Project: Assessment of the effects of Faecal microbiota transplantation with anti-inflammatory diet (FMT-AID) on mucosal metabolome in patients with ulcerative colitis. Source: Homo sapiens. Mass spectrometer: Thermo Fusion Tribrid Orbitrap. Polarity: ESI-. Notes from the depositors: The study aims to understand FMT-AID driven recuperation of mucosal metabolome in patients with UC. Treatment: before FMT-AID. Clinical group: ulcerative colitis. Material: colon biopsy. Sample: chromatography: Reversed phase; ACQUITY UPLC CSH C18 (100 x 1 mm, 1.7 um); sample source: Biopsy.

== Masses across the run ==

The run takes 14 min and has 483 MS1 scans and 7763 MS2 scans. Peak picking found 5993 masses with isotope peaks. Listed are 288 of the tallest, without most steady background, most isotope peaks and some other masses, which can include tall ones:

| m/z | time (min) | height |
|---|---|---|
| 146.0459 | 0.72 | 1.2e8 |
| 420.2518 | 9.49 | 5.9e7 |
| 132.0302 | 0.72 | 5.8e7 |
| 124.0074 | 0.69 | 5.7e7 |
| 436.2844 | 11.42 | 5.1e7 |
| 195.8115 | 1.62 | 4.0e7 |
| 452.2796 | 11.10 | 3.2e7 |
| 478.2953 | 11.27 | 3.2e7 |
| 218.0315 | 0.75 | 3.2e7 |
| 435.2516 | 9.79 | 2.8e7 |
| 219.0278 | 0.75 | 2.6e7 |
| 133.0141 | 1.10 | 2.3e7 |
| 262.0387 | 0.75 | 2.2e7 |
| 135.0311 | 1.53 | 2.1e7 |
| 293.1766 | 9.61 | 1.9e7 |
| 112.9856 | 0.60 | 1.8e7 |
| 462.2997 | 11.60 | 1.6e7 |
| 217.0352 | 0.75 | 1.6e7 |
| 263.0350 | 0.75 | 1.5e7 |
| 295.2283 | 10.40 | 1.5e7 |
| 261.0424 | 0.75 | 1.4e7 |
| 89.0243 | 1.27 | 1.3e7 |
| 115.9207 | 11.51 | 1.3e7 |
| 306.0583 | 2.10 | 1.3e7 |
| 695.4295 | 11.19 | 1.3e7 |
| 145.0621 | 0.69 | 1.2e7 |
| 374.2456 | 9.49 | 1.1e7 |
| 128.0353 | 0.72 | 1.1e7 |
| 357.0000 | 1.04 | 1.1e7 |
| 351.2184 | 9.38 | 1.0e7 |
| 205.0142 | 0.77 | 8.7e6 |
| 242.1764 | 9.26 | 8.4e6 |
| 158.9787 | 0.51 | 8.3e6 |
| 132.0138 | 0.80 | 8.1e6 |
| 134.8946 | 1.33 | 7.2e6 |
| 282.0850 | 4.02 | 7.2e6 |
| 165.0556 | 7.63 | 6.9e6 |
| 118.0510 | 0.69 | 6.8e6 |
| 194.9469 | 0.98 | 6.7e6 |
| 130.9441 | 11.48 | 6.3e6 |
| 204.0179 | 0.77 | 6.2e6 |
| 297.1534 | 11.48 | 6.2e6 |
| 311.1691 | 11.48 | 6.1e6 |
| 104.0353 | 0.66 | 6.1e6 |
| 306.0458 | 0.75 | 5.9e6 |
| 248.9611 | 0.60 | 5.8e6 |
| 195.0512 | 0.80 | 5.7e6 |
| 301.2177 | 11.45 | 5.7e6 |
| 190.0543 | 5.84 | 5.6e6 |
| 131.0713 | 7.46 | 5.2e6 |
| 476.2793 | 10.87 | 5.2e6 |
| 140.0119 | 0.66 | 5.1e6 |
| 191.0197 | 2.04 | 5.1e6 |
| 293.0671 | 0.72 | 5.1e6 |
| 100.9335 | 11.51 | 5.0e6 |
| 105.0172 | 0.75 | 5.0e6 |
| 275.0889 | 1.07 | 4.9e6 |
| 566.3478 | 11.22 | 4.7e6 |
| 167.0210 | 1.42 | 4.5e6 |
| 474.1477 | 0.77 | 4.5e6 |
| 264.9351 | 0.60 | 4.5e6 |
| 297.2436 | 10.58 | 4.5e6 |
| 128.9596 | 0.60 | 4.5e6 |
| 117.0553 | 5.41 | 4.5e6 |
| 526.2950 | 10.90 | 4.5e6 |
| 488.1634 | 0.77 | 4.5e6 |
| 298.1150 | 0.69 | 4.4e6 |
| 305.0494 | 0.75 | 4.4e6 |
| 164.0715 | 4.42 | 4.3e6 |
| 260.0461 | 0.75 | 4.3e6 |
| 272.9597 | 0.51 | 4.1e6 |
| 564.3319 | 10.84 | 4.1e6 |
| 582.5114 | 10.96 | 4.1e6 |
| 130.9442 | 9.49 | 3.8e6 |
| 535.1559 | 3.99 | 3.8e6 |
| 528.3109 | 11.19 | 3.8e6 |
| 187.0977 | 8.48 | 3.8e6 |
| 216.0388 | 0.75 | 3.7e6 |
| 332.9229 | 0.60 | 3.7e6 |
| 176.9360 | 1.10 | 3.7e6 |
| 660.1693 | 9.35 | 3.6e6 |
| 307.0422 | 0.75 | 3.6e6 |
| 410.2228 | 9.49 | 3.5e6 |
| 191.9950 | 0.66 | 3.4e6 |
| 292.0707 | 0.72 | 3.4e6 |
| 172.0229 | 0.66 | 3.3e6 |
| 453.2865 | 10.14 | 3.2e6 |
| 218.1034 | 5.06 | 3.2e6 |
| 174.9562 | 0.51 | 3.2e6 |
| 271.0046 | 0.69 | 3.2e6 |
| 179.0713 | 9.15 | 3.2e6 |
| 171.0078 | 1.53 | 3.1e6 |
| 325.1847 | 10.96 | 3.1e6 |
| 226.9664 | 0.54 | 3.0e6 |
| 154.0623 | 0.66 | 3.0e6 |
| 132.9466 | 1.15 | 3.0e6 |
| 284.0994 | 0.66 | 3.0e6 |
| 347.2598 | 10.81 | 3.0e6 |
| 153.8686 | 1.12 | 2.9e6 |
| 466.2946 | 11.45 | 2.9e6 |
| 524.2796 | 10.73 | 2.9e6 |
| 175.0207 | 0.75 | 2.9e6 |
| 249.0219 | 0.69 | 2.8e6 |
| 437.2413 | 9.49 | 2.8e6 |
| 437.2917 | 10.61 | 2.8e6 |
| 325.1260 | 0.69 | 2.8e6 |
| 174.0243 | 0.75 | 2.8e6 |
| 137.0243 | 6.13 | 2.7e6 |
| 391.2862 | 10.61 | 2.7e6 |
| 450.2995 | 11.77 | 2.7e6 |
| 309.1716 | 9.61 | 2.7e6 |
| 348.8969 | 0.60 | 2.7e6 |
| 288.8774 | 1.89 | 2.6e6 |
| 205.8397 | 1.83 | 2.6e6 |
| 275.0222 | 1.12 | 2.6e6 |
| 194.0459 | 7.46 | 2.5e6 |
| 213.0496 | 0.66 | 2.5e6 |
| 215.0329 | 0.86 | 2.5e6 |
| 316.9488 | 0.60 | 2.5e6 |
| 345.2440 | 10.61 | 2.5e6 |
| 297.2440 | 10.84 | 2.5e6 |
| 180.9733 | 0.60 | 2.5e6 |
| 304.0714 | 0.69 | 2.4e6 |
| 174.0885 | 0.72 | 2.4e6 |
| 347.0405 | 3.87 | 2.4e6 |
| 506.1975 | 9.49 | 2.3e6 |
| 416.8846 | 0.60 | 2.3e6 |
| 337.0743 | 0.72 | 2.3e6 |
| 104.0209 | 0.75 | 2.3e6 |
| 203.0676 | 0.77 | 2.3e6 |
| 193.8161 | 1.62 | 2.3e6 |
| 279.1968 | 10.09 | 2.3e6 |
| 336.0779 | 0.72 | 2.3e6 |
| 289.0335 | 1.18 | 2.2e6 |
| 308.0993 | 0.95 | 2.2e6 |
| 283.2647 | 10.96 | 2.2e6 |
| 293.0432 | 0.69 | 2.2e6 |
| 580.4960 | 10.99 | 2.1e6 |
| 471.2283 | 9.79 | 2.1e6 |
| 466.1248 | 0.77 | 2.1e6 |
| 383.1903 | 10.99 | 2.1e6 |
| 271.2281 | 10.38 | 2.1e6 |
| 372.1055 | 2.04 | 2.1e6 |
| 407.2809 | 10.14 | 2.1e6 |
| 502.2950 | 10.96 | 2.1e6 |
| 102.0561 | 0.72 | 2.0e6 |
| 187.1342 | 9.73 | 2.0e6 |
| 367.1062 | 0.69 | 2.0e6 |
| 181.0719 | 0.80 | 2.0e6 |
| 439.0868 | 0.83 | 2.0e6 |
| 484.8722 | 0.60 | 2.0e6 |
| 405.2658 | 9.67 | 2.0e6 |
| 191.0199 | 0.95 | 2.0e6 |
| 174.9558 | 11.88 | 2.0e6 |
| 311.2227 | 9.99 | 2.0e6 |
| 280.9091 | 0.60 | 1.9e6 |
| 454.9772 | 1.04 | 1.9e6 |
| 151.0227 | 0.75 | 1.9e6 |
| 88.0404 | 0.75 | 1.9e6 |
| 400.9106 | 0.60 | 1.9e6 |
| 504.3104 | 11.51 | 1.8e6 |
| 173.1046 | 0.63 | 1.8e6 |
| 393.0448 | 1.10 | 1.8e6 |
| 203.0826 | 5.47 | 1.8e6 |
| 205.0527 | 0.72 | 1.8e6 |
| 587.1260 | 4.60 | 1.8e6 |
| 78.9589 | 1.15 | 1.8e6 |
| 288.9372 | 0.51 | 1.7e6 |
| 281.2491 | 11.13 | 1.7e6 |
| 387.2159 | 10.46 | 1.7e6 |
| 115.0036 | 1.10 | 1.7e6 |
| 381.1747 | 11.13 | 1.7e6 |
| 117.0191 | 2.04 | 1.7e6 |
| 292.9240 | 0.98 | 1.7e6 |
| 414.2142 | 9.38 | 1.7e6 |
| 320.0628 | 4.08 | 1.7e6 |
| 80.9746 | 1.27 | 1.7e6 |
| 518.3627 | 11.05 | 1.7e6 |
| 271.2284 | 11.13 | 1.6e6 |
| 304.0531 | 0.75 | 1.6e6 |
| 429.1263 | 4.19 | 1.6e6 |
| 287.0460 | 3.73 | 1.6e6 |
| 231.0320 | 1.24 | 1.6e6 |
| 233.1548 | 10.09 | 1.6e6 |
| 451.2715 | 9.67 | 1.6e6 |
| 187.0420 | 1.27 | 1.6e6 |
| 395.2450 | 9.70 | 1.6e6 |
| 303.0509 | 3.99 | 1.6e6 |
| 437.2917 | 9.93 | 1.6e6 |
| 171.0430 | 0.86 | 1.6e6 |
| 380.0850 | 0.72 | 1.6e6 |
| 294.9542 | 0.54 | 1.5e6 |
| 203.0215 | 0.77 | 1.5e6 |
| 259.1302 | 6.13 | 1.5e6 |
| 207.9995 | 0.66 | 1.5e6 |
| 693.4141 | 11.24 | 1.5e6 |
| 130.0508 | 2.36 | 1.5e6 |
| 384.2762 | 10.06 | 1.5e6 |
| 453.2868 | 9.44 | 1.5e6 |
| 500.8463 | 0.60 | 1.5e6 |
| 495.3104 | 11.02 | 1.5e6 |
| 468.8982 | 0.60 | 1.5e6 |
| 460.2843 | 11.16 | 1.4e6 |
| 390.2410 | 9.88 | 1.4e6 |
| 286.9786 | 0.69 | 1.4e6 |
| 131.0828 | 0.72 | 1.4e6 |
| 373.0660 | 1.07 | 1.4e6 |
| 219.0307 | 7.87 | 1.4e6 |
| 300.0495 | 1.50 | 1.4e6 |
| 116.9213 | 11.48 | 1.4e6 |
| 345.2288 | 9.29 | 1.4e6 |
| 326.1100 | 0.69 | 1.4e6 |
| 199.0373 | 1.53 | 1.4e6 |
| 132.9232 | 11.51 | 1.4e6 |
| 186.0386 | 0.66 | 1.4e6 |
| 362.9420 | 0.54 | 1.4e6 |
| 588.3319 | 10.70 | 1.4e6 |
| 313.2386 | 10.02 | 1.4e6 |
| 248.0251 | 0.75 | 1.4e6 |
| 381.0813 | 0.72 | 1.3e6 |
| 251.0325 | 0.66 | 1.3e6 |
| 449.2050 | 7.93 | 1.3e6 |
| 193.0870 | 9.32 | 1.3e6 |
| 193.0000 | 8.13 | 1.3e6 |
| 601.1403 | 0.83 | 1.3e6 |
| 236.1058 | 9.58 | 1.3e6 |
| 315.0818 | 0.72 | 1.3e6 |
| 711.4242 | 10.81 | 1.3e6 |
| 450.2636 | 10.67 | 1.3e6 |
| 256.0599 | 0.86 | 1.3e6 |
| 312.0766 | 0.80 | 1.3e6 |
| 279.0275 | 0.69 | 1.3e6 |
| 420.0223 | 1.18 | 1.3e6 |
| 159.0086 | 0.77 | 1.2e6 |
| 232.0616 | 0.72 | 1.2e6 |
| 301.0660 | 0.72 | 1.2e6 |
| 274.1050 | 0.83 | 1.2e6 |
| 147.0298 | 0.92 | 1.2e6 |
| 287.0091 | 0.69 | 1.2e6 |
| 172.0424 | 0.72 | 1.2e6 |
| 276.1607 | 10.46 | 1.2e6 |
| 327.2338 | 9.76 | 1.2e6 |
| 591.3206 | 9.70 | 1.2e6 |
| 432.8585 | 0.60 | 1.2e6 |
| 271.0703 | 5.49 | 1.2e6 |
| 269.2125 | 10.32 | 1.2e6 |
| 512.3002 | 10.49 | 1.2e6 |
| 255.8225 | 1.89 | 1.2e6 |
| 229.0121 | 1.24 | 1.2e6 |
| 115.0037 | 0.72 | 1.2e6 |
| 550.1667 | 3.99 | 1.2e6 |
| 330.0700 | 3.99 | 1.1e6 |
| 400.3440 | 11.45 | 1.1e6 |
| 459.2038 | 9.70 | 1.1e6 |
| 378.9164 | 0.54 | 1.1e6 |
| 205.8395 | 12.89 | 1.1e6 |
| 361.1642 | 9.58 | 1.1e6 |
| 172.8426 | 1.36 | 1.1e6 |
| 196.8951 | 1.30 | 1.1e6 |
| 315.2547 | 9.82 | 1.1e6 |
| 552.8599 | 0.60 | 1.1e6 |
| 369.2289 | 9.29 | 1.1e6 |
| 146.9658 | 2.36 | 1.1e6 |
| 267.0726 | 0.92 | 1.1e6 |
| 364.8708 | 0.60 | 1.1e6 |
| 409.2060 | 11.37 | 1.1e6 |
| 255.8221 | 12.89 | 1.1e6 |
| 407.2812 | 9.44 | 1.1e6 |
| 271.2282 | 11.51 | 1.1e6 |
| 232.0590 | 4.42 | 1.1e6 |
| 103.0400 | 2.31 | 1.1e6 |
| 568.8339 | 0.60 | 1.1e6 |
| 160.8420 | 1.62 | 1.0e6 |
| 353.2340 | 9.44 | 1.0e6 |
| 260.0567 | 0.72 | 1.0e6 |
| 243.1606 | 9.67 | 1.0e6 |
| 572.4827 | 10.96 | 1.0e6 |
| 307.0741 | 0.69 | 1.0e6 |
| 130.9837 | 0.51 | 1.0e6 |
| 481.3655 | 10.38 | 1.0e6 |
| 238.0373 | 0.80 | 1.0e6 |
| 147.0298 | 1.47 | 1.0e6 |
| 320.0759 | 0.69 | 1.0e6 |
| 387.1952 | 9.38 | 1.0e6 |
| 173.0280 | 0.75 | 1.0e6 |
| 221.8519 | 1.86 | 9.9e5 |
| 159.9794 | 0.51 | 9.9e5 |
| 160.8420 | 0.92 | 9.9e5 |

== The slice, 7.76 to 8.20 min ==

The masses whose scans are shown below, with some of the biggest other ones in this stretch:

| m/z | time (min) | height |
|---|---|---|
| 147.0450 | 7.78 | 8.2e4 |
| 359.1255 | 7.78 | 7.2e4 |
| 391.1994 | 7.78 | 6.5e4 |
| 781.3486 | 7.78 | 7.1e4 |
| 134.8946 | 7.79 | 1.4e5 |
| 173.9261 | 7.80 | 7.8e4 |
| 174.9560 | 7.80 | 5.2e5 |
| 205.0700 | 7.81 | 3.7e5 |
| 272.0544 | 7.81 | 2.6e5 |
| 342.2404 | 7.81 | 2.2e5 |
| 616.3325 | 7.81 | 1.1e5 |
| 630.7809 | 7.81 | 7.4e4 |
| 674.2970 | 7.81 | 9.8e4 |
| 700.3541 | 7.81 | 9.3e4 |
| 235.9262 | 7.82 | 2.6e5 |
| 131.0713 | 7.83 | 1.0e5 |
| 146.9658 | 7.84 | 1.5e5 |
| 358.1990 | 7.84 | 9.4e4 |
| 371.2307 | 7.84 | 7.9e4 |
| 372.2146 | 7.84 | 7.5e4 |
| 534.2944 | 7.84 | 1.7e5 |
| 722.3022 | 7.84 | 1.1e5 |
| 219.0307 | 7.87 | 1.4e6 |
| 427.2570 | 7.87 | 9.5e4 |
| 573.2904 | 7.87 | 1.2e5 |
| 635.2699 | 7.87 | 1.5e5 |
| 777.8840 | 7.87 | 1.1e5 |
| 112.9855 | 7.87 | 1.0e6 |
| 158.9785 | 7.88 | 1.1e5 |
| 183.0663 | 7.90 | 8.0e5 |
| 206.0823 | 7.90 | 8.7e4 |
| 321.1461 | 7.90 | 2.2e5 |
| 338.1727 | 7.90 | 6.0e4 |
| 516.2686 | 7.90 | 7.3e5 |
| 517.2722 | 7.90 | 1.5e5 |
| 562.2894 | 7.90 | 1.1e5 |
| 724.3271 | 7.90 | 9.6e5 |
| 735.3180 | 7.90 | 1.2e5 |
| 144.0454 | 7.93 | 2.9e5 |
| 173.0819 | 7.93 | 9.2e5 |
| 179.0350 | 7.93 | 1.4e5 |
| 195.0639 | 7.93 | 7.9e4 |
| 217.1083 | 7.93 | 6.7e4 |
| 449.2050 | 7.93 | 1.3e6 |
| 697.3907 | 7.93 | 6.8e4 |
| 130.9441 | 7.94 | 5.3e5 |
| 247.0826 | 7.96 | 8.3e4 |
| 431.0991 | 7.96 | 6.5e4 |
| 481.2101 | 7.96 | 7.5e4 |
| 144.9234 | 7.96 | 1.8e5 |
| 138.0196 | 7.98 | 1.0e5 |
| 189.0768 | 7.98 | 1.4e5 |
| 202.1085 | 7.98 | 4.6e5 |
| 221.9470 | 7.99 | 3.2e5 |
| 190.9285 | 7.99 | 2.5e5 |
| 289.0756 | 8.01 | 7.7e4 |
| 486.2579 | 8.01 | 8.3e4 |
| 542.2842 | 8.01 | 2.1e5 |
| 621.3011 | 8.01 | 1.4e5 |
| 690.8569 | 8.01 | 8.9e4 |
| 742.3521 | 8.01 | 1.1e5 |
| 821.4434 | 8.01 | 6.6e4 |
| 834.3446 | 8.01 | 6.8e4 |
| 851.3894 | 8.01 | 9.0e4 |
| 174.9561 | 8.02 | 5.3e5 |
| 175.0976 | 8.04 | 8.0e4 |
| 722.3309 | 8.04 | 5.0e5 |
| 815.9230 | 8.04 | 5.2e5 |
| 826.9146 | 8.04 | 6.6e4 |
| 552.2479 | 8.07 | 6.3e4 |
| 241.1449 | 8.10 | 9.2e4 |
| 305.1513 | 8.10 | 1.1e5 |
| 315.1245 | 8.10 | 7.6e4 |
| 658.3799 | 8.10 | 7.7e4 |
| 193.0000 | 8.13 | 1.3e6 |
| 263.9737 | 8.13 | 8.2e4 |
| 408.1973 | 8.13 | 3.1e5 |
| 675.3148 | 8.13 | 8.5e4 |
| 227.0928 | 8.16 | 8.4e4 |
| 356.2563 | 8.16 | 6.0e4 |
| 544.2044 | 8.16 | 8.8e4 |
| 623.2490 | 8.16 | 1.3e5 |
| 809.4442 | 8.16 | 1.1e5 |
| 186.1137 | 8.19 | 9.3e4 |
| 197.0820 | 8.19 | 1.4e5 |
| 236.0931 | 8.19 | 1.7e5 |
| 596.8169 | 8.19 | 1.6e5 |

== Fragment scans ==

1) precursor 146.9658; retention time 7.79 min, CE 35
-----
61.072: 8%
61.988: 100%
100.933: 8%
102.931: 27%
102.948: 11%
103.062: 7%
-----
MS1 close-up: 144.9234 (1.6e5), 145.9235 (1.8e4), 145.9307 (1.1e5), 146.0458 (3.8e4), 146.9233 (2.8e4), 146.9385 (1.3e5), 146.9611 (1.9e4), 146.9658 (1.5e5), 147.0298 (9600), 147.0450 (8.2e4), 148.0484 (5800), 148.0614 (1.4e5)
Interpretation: Reads as inorganic or metal-containing ion. A better scan would help confirm this. The spectrum may be mixed.

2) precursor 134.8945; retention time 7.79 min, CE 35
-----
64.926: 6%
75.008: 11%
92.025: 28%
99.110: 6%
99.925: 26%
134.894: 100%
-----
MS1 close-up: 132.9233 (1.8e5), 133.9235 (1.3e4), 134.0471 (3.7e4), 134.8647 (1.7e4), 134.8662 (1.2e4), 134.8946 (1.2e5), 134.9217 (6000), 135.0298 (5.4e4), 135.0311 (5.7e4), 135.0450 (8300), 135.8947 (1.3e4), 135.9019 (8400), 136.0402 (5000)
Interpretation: Reads as inorganic or metal-containing ion. A better scan would help confirm this. The spectrum may be mixed.

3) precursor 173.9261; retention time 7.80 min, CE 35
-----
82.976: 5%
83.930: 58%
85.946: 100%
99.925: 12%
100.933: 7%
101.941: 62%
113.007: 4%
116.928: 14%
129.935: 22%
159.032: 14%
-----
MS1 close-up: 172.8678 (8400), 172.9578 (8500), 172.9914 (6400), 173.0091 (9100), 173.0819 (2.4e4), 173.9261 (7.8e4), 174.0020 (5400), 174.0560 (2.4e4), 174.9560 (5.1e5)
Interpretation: Reads as inorganic or metal-containing ion.

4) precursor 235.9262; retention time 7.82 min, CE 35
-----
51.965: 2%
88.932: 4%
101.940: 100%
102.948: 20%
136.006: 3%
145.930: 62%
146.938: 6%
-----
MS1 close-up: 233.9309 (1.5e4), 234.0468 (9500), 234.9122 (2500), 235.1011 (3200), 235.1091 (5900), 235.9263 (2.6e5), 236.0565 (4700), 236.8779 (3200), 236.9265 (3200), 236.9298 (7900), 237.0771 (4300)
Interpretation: Reads as inorganic or metal-containing ion.

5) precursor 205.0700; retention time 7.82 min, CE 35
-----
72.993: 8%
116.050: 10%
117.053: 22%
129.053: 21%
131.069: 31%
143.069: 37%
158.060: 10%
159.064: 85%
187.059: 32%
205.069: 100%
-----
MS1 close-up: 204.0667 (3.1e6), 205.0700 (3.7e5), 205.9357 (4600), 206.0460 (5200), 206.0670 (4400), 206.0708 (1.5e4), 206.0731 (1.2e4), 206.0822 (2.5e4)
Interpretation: Ion formula C11H10NO3-; adduct and structure open. The selected precursor is its M+1 isotope peak.

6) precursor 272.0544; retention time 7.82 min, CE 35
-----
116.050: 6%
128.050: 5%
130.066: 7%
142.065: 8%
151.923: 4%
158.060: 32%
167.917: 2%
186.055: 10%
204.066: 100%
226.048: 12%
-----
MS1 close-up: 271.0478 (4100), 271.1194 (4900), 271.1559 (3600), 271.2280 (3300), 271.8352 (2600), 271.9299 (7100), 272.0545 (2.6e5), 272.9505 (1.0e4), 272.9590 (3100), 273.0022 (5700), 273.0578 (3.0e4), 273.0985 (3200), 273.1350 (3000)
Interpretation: Ion formula C12H11NNaO5-; adduct and structure open. Another ion of the same compound would help confirm this.
Assigned peaks:
  226.048 C11H9NNaO3- loss of CH2O2
  204.066 C11H10NO3- loss of CHNaO2
  186.055 C11H8NO2- loss of CH3NaO3
  158.060 C10H8NO-
  142.065 C10H8N-
  130.066 C9H8N-
  128.050 C9H6N-
  116.050 C8H6N-

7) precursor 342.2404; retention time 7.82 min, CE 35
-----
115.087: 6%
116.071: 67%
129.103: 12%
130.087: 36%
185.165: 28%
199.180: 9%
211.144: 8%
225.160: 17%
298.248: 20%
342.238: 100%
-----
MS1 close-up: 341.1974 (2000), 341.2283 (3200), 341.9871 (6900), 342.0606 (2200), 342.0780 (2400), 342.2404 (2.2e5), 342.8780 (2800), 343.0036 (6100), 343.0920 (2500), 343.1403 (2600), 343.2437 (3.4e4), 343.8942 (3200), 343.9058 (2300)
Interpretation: Ion C17H32N3O4-, likely [M-H]- of C17H33N3O4; structure open.
Assigned peaks:
  342.238 C17H32N3O4- precursor
  298.248 C16H32N3O2- loss of CO2
  225.160 C12H21N2O2-
  211.144 C11H19N2O2-
  199.180 C11H23N2O-
  185.165 C10H21N2O-
  130.087 C6H12NO2-
  129.103 C6H13N2O-
  116.071 C5H10NO2-
  115.087 C5H11N2O-

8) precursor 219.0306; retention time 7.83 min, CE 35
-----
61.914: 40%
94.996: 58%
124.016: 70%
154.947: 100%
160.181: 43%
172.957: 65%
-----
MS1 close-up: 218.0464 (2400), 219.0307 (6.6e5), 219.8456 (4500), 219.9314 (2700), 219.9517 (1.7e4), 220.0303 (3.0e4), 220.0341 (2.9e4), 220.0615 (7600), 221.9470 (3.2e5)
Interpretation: Reads as inorganic or metal-containing ion. A better scan would help confirm this.

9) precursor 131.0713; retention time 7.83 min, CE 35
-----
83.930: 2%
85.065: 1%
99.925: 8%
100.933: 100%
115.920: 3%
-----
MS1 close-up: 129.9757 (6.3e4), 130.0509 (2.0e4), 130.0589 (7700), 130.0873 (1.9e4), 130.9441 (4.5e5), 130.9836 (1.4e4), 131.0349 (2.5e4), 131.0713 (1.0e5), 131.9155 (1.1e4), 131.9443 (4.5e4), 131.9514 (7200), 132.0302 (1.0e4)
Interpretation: Reads as inorganic or metal-containing ion. The spectrum may be mixed.

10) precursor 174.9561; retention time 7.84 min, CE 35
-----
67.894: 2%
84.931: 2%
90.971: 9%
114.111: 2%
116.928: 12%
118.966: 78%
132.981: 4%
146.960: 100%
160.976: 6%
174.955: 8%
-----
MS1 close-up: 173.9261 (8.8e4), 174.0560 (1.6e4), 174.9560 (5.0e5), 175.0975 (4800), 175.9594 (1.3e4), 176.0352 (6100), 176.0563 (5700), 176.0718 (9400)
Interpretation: Probably not a sample metabolite as such: calcium adduct ion, CaC3H3O6-.

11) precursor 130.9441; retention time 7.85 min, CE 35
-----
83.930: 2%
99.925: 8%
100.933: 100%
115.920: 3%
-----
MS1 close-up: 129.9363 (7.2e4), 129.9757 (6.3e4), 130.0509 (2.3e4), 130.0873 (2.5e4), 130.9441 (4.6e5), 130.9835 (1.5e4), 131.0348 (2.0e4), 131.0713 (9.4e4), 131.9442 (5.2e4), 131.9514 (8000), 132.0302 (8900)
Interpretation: Reads as inorganic or metal-containing ion.

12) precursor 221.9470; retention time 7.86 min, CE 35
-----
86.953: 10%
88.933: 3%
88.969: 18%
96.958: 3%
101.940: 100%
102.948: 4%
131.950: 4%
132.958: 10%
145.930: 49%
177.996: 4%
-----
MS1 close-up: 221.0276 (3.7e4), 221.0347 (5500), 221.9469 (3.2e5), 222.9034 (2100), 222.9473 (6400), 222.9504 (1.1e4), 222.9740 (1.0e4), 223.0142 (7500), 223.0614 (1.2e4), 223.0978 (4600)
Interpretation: Reads as inorganic or metal-containing ion.

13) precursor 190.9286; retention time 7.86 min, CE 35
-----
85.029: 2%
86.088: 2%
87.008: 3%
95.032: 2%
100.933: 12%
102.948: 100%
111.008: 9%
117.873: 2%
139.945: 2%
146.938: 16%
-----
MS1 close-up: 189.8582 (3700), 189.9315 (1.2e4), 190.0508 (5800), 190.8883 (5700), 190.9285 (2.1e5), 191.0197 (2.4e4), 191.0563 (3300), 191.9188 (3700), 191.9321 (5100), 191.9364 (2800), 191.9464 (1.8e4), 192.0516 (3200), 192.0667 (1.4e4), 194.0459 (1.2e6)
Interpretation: Reads as inorganic or metal-containing ion.

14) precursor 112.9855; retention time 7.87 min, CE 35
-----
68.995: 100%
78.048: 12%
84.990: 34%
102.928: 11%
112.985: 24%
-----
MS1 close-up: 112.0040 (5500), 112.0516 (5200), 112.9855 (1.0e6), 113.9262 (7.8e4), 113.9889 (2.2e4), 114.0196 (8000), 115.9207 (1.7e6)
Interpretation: [M-H]- of C2HF3O2; best candidate, uncertain: Trifluoroacetic acid, O=C(O)C(F)(F)F. Likely class: Carboxylic acids and derivatives.
Assigned peaks:
  112.985 C2F3O2- precursor
  84.990 CF3O- loss of CO
  68.995 CF3- loss of CO2
Possible structures for C2HF3O2 [M-H]- (probability):
  Trifluoroacetic acid, O=C(O)C(F)(F)F (0.51)
  2,2-difluoro-2-hydroxyacetyl fluoride, O=C(F)C(O)(F)F (0.19)
  other (0.30)

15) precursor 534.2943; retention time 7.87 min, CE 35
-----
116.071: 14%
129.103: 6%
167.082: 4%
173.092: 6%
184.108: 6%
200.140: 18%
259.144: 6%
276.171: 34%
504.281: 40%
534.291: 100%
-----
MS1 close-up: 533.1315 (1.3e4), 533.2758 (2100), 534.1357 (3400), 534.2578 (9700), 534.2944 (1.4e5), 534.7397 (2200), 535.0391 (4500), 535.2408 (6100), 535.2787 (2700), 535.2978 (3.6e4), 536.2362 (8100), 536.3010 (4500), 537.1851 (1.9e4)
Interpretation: Best ion formula, uncertain: C26H40N5O7-.
Assigned peaks:
  534.291 C26H40N5O7- precursor
  504.281 C25H38N5O6- loss of CH2O
  276.171 C15H22N3O2-
  259.144 C15H19N2O2-
  200.140 C9H18N3O2-
  184.108 C8H14N3O2-
  173.092 C7H13N2O3-
  167.082 C8H11N2O2-
  129.103 C6H13N2O-
  116.071 C5H10NO2-
Possible structures for C26H41N5O7 [M-H]- (probability):
  CC(C)CC(NC(=O)C(N)Cc1ccccc1)C(=O)NC(C)C(=O)NC(CO)C(=O)NC(C(=O)O)C(C)C (in silico) (0.05)
  CCC(C)C(NC(=O)C(N)Cc1ccccc1)C(=O)NC(C(=O)NC(CO)C(=O)NC(C)C(=O)O)C(C)C (0.05)
  other (0.90)

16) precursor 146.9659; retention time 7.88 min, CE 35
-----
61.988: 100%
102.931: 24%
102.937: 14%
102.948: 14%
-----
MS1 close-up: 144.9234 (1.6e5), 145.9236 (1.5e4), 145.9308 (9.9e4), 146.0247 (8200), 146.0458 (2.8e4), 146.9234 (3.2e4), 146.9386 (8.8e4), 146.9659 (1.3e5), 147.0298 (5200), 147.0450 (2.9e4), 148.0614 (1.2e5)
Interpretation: Reads as inorganic or metal-containing ion. A better scan would help confirm this. The spectrum may be mixed.

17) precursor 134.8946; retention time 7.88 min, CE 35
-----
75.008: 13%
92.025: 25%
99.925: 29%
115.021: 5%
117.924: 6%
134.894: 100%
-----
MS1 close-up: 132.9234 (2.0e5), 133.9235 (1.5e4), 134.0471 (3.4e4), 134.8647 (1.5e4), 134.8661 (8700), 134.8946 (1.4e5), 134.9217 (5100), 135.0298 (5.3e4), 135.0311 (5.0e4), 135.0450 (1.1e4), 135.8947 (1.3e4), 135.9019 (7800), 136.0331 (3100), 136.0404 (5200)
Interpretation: Reads as inorganic or metal-containing ion. A better scan would help confirm this. The spectrum may be mixed.

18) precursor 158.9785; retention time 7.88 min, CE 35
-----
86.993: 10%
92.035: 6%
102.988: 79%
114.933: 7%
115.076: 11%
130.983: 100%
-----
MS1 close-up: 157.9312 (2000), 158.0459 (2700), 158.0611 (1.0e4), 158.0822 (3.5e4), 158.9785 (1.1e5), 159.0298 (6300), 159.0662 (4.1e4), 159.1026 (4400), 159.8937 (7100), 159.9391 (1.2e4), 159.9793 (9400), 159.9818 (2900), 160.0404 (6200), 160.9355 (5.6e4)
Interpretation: Precursor loses CO to 130.983.

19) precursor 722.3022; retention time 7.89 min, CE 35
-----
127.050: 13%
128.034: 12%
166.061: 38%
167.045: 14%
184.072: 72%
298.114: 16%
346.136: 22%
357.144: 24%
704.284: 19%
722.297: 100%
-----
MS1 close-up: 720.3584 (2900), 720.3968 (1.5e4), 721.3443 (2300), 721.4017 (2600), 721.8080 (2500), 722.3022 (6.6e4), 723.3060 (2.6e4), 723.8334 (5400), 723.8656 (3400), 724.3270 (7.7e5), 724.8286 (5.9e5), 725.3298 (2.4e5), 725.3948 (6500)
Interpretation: Not annotated.

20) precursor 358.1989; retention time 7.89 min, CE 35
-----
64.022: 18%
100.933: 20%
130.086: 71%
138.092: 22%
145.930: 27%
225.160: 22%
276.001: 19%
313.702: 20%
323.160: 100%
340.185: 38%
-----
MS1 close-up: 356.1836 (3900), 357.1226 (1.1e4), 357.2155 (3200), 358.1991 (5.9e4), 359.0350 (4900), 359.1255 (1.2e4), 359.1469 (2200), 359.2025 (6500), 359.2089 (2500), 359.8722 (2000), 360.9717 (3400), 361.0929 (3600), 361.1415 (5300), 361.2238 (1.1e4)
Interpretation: Ion C16H28N3O6-, likely [M-H]- of C16H29N3O6; structure open.
Assigned peaks:
  340.185 C16H26N3O5- loss of H2O
  323.160 C16H23N2O5- loss of H2O + NH3
  225.160 C12H21N2O2-
  138.092 C8H12NO-
  130.086 C6H12NO2-
Possible structures for C16H29N3O6 [M-H]- (probability):
  Asp-Ile-Leu, CCC(C)C(NC(=O)C(N)CC(=O)O)C(=O)NC(CC(C)C)C(=O)O (0.17)
  Asp-Ile-Ile, CCC(C)C(NC(=O)C(NC(=O)C(N)CC(=O)O)C(C)CC)C(=O)O (0.11)
  Asp-Leu-Leu, CC(C)CC(NC(=O)C(CC(C)C)NC(=O)C(N)CC(=O)O)C(=O)O (0.08)
  Asp-Leu-Ile, CCC(C)C(NC(=O)C(CC(C)C)NC(=O)C(N)CC(=O)O)C(=O)O (0.07)
  Glu-Val-Leu, CC(C)CC(NC(=O)C(NC(=O)C(N)CCC(=O)O)C(C)C)C(=O)O (0.05)
  other (0.52)

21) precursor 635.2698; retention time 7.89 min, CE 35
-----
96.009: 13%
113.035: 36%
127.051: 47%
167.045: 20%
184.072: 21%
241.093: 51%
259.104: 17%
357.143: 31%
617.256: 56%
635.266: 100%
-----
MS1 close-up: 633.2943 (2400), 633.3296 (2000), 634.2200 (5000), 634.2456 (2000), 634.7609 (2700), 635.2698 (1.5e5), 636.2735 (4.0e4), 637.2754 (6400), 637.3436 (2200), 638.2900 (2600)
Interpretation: Precursor loses H2O to 617.256. Formula candidates: C31H38F3N4O7-, score 0.75. The first would be C31H39F3N4O7 as [M-H]-. Under C31H38F3N4O7-: peaks explained: 617.256 C31H36F3N4O6-, 184.072 C7H10N3O3-, 167.045 C7H7N2O3-, 127.051 C5H7N2O2-, 113.035 C4H5N2O2-, 96.009 C4H2NO2-.

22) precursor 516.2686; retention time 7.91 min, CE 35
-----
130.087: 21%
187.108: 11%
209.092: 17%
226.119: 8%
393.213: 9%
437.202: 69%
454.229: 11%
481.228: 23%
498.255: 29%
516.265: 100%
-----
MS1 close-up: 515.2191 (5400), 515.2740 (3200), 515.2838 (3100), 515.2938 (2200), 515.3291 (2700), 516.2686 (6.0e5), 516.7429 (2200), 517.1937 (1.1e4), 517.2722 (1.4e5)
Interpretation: Ion C22H38N5O9-, likely [M-H]- of C22H39N5O9; structure open.
Assigned peaks:
  516.265 C22H38N5O9- precursor
  498.255 C22H36N5O8- loss of H2O
  481.228 C22H33N4O8- loss of H2O + NH3
  454.229 C20H32N5O7- loss of C2H6O2
  437.202 C20H29N4O7-
  393.213 C19H29N4O5-
  226.119 C10H16N3O3-
  209.092 C10H13N2O3-
  187.108 C8H15N2O3-
  130.087 C6H12NO2-

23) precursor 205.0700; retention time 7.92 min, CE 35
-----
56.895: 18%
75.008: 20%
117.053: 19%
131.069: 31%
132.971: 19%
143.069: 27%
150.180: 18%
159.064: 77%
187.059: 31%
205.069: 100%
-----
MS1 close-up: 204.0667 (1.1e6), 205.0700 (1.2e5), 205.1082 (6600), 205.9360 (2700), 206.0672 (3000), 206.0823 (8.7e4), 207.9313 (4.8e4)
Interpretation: Ion formula C11H10NO3-; adduct and structure open. The selected precursor is its M+1 isotope peak.

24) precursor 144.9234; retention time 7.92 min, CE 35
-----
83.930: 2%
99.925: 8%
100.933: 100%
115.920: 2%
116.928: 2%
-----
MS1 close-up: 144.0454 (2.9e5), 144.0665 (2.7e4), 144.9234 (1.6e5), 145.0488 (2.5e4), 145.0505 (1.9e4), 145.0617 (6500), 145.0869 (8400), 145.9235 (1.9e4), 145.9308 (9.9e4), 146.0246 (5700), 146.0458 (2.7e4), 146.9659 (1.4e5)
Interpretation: Reads as inorganic or metal-containing ion.

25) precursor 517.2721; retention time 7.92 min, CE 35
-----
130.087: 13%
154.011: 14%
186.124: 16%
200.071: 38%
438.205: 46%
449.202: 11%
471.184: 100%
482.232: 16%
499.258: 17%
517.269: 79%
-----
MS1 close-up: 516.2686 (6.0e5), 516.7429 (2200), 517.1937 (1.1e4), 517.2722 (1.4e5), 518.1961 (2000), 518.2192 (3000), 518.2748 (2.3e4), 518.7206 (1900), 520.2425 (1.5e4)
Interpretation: Ion formula C22H38N5O9-; adduct and structure open. The selected precursor is its M+1 isotope peak.

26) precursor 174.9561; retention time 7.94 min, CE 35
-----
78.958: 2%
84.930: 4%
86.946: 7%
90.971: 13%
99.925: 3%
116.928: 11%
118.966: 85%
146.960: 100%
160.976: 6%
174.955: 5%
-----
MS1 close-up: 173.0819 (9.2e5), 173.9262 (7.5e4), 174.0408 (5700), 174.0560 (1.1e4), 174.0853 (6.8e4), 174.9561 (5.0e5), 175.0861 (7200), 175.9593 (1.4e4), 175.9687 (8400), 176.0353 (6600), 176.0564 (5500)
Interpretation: Probably not a sample metabolite as such: calcium adduct ion, CaC3H3O6-.

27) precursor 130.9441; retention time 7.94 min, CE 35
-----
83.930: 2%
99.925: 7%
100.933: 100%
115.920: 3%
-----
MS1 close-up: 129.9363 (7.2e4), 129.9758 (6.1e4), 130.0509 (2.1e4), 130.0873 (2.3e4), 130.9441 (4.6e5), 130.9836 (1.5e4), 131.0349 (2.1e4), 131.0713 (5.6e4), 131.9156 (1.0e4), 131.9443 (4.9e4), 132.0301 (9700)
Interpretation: Reads as inorganic or metal-containing ion.

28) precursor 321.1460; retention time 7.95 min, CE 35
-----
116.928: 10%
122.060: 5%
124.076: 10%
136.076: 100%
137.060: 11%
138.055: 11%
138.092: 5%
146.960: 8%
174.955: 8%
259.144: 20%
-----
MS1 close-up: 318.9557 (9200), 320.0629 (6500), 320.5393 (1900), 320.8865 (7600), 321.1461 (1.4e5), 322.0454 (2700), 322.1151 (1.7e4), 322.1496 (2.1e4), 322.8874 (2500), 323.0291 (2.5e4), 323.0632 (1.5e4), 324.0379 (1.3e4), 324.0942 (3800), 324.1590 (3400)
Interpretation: Ion C16H21N2O5-, likely [M-H]- of C16H22N2O5; structure open.
Assigned peaks:
  259.144 C15H19N2O2- loss of CH2O3
  138.092 C8H12NO-
  138.055 C7H8NO2-
  137.060 C8H9O2-
  136.076 C8H10NO-
  124.076 C7H10NO-
  122.060 C7H8NO-

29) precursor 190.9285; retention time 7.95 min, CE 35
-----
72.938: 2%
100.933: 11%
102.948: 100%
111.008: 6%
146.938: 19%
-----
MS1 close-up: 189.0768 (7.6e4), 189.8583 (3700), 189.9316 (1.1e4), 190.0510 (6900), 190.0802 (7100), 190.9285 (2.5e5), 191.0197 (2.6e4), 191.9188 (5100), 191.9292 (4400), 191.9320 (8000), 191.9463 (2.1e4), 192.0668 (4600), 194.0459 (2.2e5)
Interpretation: Reads as inorganic or metal-containing ion.

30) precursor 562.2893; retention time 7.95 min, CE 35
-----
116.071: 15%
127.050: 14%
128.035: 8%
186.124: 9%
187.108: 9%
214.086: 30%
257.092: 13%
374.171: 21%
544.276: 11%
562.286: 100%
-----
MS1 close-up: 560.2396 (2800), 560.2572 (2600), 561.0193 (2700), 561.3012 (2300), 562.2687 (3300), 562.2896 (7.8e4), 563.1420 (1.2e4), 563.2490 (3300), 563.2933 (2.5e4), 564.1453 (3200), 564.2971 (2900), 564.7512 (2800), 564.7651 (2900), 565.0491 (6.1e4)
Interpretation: Best ion formula, uncertain: C27H40N5O8-.
Assigned peaks:
  562.286 C27H40N5O8- precursor
  544.276 C27H38N5O7- loss of H2O
  374.171 C19H24N3O5-
  257.092 C14H13N2O3-
  214.086 C13H12NO2-
  187.108 C8H15N2O3-
  186.124 C8H16N3O2-
  128.035 C5H6NO3-
  127.050 C5H7N2O2-
  116.071 C5H10NO2-
Possible structures for C27H41N5O8 [M-H]- (probability):
  CC(C)CC(NC(=O)CN)C(=O)NC(Cc1ccccc1)C(=O)NC(CCC(=O)O)C(=O)NC(C(=O)O)C(C)C (0.21)
  CC(C)CC(NC(=O)C(Cc1ccccc1)NC(=O)C(CCC(=O)O)NC(=O)C(N)C(C)C)C(=O)NCC(=O)O (0.06)
  CC(C)CC(NC(=O)CN)C(=O)NC(CCC(=O)O)C(=O)NC(Cc1ccccc1)C(=O)NC(C(=O)O)C(C)C (in silico) (0.05)
  CCC(C)C(NC(=O)C(Cc1ccccc1)NC(=O)C(CC(C)C)NC(=O)CN)C(=O)NC(CC(=O)O)C(=O)O (0.04)
  other (0.64)

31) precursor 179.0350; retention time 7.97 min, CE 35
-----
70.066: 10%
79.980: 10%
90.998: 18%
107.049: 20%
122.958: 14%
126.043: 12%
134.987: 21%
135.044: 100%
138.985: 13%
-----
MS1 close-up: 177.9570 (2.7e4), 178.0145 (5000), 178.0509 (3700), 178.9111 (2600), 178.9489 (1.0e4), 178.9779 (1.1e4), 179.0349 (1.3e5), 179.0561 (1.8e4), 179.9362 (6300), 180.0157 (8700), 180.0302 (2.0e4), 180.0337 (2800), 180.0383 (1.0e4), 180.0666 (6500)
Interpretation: Ion C9H7O4-, likely [M-H]- of C9H8O4; structure open.
Assigned peaks:
  135.044 C8H7O2- loss of CO2
  107.049 C7H7O- loss of C2O3

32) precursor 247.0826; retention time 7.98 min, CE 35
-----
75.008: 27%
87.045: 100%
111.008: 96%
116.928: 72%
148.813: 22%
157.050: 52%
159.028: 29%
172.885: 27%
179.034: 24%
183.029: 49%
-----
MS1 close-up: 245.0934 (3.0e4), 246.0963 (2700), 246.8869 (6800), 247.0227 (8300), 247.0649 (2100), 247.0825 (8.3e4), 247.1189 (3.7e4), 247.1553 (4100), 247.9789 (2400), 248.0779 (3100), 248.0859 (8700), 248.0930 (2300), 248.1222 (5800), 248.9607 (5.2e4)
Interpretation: Ion C10H15O7-, likely [M-H]- of C10H16O7; structure open. Likely class: Carboxylic acids and derivatives.
Assigned peaks:
  183.029 C8H7O5-
  179.034 C9H7O4-
  159.028 C6H7O5- loss of C4H8O2
  157.050 C7H9O4- loss of C3H6O3
  111.008 C5H3O3-
  87.045 C4H7O2-
  75.008 C2H3O3-
Possible structures for C10H16O7 [M-H]- (probability):
  CCOC(=O)CC(O)(CC(=O)OCC)C(=O)O (0.49)
  5-ethoxy-3-ethoxycarbonyl-3-hydroxy-5-oxopentanoic acid, CCOC(=O)CC(O)(CC(=O)O)C(=O)OCC (0.19)
  other (0.32)

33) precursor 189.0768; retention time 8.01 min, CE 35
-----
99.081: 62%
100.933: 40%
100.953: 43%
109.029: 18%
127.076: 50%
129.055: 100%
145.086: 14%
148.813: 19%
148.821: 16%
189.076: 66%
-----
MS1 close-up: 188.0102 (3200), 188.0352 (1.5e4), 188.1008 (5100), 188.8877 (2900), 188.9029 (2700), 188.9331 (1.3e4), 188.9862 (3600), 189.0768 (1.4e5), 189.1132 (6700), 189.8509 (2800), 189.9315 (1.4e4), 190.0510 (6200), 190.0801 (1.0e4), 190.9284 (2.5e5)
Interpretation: Ion formula C8H13O5-; adduct and structure open.
Assigned peaks:
  189.076 C8H13O5- precursor
  145.086 C7H13O3- loss of CO2
  129.055 C6H9O3- loss of C2H4O2
  127.076 C7H11O2- loss of CH2O3
  109.029 C6H5O2-
  99.081 C6H11O- loss of C2H2O4

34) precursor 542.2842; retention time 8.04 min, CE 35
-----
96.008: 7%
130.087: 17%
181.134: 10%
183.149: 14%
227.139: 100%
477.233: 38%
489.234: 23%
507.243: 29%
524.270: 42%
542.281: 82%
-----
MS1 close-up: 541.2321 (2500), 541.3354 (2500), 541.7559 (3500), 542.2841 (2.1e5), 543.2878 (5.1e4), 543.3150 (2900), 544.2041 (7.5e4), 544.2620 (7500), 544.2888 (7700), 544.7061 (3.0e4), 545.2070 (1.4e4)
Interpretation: Ion C24H40N5O9-, likely [M-H]- of C24H41N5O9; structure open. Likely class: Polypeptides.
Assigned peaks:
  542.281 C24H40N5O9- precursor
  524.270 C24H38N5O8- loss of H2O
  507.243 C24H35N4O8- loss of H2O + NH3
  489.234 C24H33N4O7- loss of 2 H2O + NH3
  477.233 C23H33N4O7-
  227.139 C11H19N2O3-
  183.149 C10H19N2O-
  181.134 C10H17N2O-
  130.087 C6H12NO2-
  96.008 C4H2NO2-

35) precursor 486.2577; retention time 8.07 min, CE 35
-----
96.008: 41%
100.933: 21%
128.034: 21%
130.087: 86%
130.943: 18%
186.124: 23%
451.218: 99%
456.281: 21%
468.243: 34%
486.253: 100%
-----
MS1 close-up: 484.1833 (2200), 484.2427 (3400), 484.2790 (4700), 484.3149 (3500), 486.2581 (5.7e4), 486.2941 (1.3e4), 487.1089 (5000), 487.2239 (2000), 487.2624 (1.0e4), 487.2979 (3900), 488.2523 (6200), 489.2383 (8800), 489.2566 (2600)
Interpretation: Best ion formula, uncertain: C21H36N5O8-.
Assigned peaks:
  486.253 C21H36N5O8- precursor
  468.243 C21H34N5O7- loss of H2O
  451.218 C21H31N4O7- loss of H2O + NH3
  186.124 C8H16N3O2-
  130.087 C6H12NO2-
  128.034 C5H6NO3-
  96.008 C4H2NO2-
Possible structures for C21H37N5O8 [M-H]- (probability):
  Asp-Leu-Leu-Gln, CC(C)CC(NC(=O)C(N)CC(=O)O)C(=O)NC(CC(C)C)C(=O)NC(CCC(N)=O)C(=O)O (0.14)
  CCC(C)C(NC(=O)C(N)CC(=O)O)C(=O)NC(C(=O)NCC(=O)NC(C)C(=O)O)C(C)CC (0.04)
  other (0.82)

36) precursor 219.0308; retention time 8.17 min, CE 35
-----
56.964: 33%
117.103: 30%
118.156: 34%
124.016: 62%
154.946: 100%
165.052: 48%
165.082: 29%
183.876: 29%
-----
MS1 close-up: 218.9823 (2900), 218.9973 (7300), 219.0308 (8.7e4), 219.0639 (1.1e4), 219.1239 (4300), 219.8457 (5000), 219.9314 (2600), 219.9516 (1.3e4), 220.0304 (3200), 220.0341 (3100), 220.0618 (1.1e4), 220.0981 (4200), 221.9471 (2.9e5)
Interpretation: Best ion formula, uncertain: C11H7O5-. A better scan would help confirm this. Some main peaks are unassigned, so the spectrum may be mixed.

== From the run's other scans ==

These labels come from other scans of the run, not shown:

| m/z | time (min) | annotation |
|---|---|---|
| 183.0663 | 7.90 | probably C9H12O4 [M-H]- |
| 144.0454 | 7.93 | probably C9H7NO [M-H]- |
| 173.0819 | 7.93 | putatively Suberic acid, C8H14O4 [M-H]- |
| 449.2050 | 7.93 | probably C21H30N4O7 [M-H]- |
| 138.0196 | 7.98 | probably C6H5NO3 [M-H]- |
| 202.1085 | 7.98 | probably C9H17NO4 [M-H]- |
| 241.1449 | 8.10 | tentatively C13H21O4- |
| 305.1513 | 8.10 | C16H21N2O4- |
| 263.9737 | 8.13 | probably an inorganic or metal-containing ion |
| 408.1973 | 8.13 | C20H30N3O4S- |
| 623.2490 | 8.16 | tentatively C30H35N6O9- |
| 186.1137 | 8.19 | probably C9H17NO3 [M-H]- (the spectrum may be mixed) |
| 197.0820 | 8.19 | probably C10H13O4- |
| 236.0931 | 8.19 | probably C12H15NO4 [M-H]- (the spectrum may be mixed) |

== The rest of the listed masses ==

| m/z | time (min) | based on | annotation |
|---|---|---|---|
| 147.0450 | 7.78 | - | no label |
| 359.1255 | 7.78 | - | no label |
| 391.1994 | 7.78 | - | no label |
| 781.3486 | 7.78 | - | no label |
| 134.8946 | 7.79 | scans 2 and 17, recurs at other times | probably an inorganic or metal-containing ion (perhaps background, or a peak's tail) |
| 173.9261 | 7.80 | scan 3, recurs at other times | probably an inorganic or metal-containing ion (perhaps background, or a peak's tail) |
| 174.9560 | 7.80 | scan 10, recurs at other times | probably a calcium adduct ion (perhaps background, or a peak's tail) |
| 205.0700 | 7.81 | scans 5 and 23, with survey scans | probably an isotope peak of 204.0667 |
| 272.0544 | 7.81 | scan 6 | probably C12H11NNaO5- |
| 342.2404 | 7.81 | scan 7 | probably C17H33N3O4 [M-H]- |
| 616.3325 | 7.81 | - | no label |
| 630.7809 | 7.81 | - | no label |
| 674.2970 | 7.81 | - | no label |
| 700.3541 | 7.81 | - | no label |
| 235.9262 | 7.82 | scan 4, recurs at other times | probably an inorganic or metal-containing ion (perhaps background, or a peak's tail) |
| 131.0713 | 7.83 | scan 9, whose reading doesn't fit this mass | no label |
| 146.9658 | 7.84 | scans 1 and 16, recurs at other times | probably an inorganic or metal-containing ion (perhaps background, or a peak's tail) |
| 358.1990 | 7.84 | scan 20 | probably C16H29N3O6 [M-H]- |
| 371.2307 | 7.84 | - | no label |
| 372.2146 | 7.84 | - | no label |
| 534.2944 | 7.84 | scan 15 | tentatively C26H40N5O7- |
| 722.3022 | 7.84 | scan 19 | no label |
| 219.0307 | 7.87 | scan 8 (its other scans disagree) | probably an inorganic or metal-containing ion |
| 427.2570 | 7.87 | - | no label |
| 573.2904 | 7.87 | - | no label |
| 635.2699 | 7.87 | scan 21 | no label |
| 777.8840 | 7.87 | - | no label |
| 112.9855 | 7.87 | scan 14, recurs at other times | tentatively Trifluoroacetic acid, C2HF3O2 [M-H]-, usually a lab contaminant (perhaps background, or a peak's tail) |
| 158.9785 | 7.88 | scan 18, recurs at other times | no label (perhaps background, or a peak's tail) |
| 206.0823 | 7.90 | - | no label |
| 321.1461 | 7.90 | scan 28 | probably C16H22N2O5 [M-H]- |
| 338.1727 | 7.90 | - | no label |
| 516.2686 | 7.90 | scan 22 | probably C22H39N5O9 [M-H]- |
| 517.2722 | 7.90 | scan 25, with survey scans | probably an isotope peak of 516.2686 |
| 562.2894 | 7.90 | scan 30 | tentatively C27H40N5O8- |
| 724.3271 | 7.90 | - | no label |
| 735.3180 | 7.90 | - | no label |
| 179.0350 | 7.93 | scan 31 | probably C9H8O4 [M-H]- |
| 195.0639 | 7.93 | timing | probably [M+Na-2H]- of the molecule that gives 173.0819 (putatively Suberic acid) |
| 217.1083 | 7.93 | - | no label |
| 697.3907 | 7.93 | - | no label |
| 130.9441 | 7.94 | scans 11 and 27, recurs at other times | probably an inorganic or metal-containing ion (perhaps background, or a peak's tail) |
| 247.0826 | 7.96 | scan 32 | probably C10H16O7 [M-H]- |
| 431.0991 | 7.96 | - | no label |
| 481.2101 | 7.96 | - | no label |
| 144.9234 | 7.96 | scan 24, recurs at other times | probably an inorganic or metal-containing ion (perhaps background, or a peak's tail) |
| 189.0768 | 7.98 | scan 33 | C8H13O5- |
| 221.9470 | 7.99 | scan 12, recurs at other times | probably an inorganic or metal-containing ion (perhaps background, or a peak's tail) |
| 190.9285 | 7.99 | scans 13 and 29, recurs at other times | probably an inorganic or metal-containing ion (perhaps background, or a peak's tail) |
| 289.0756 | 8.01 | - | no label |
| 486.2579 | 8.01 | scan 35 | tentatively C21H36N5O8- |
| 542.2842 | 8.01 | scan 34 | probably C24H41N5O9 [M-H]- |
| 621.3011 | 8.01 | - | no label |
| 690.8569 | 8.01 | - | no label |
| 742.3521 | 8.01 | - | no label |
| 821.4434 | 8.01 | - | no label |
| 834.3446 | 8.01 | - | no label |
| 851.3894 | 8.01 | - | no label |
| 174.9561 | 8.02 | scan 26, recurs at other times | probably a calcium adduct ion (perhaps background, or a peak's tail) |
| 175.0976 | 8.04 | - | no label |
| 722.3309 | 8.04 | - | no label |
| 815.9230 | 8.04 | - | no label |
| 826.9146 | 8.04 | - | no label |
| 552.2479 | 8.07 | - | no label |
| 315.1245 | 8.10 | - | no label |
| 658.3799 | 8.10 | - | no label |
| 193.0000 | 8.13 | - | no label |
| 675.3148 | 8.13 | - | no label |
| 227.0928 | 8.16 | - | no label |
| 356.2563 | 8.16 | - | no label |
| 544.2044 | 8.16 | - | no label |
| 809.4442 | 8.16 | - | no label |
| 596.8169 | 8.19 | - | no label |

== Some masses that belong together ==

- At 7.93 min, 2 masses probably come from one molecule, putatively Suberic acid (C8H14O4): 173.0819 [M-H]- and 195.0639 [M+Na-2H]-.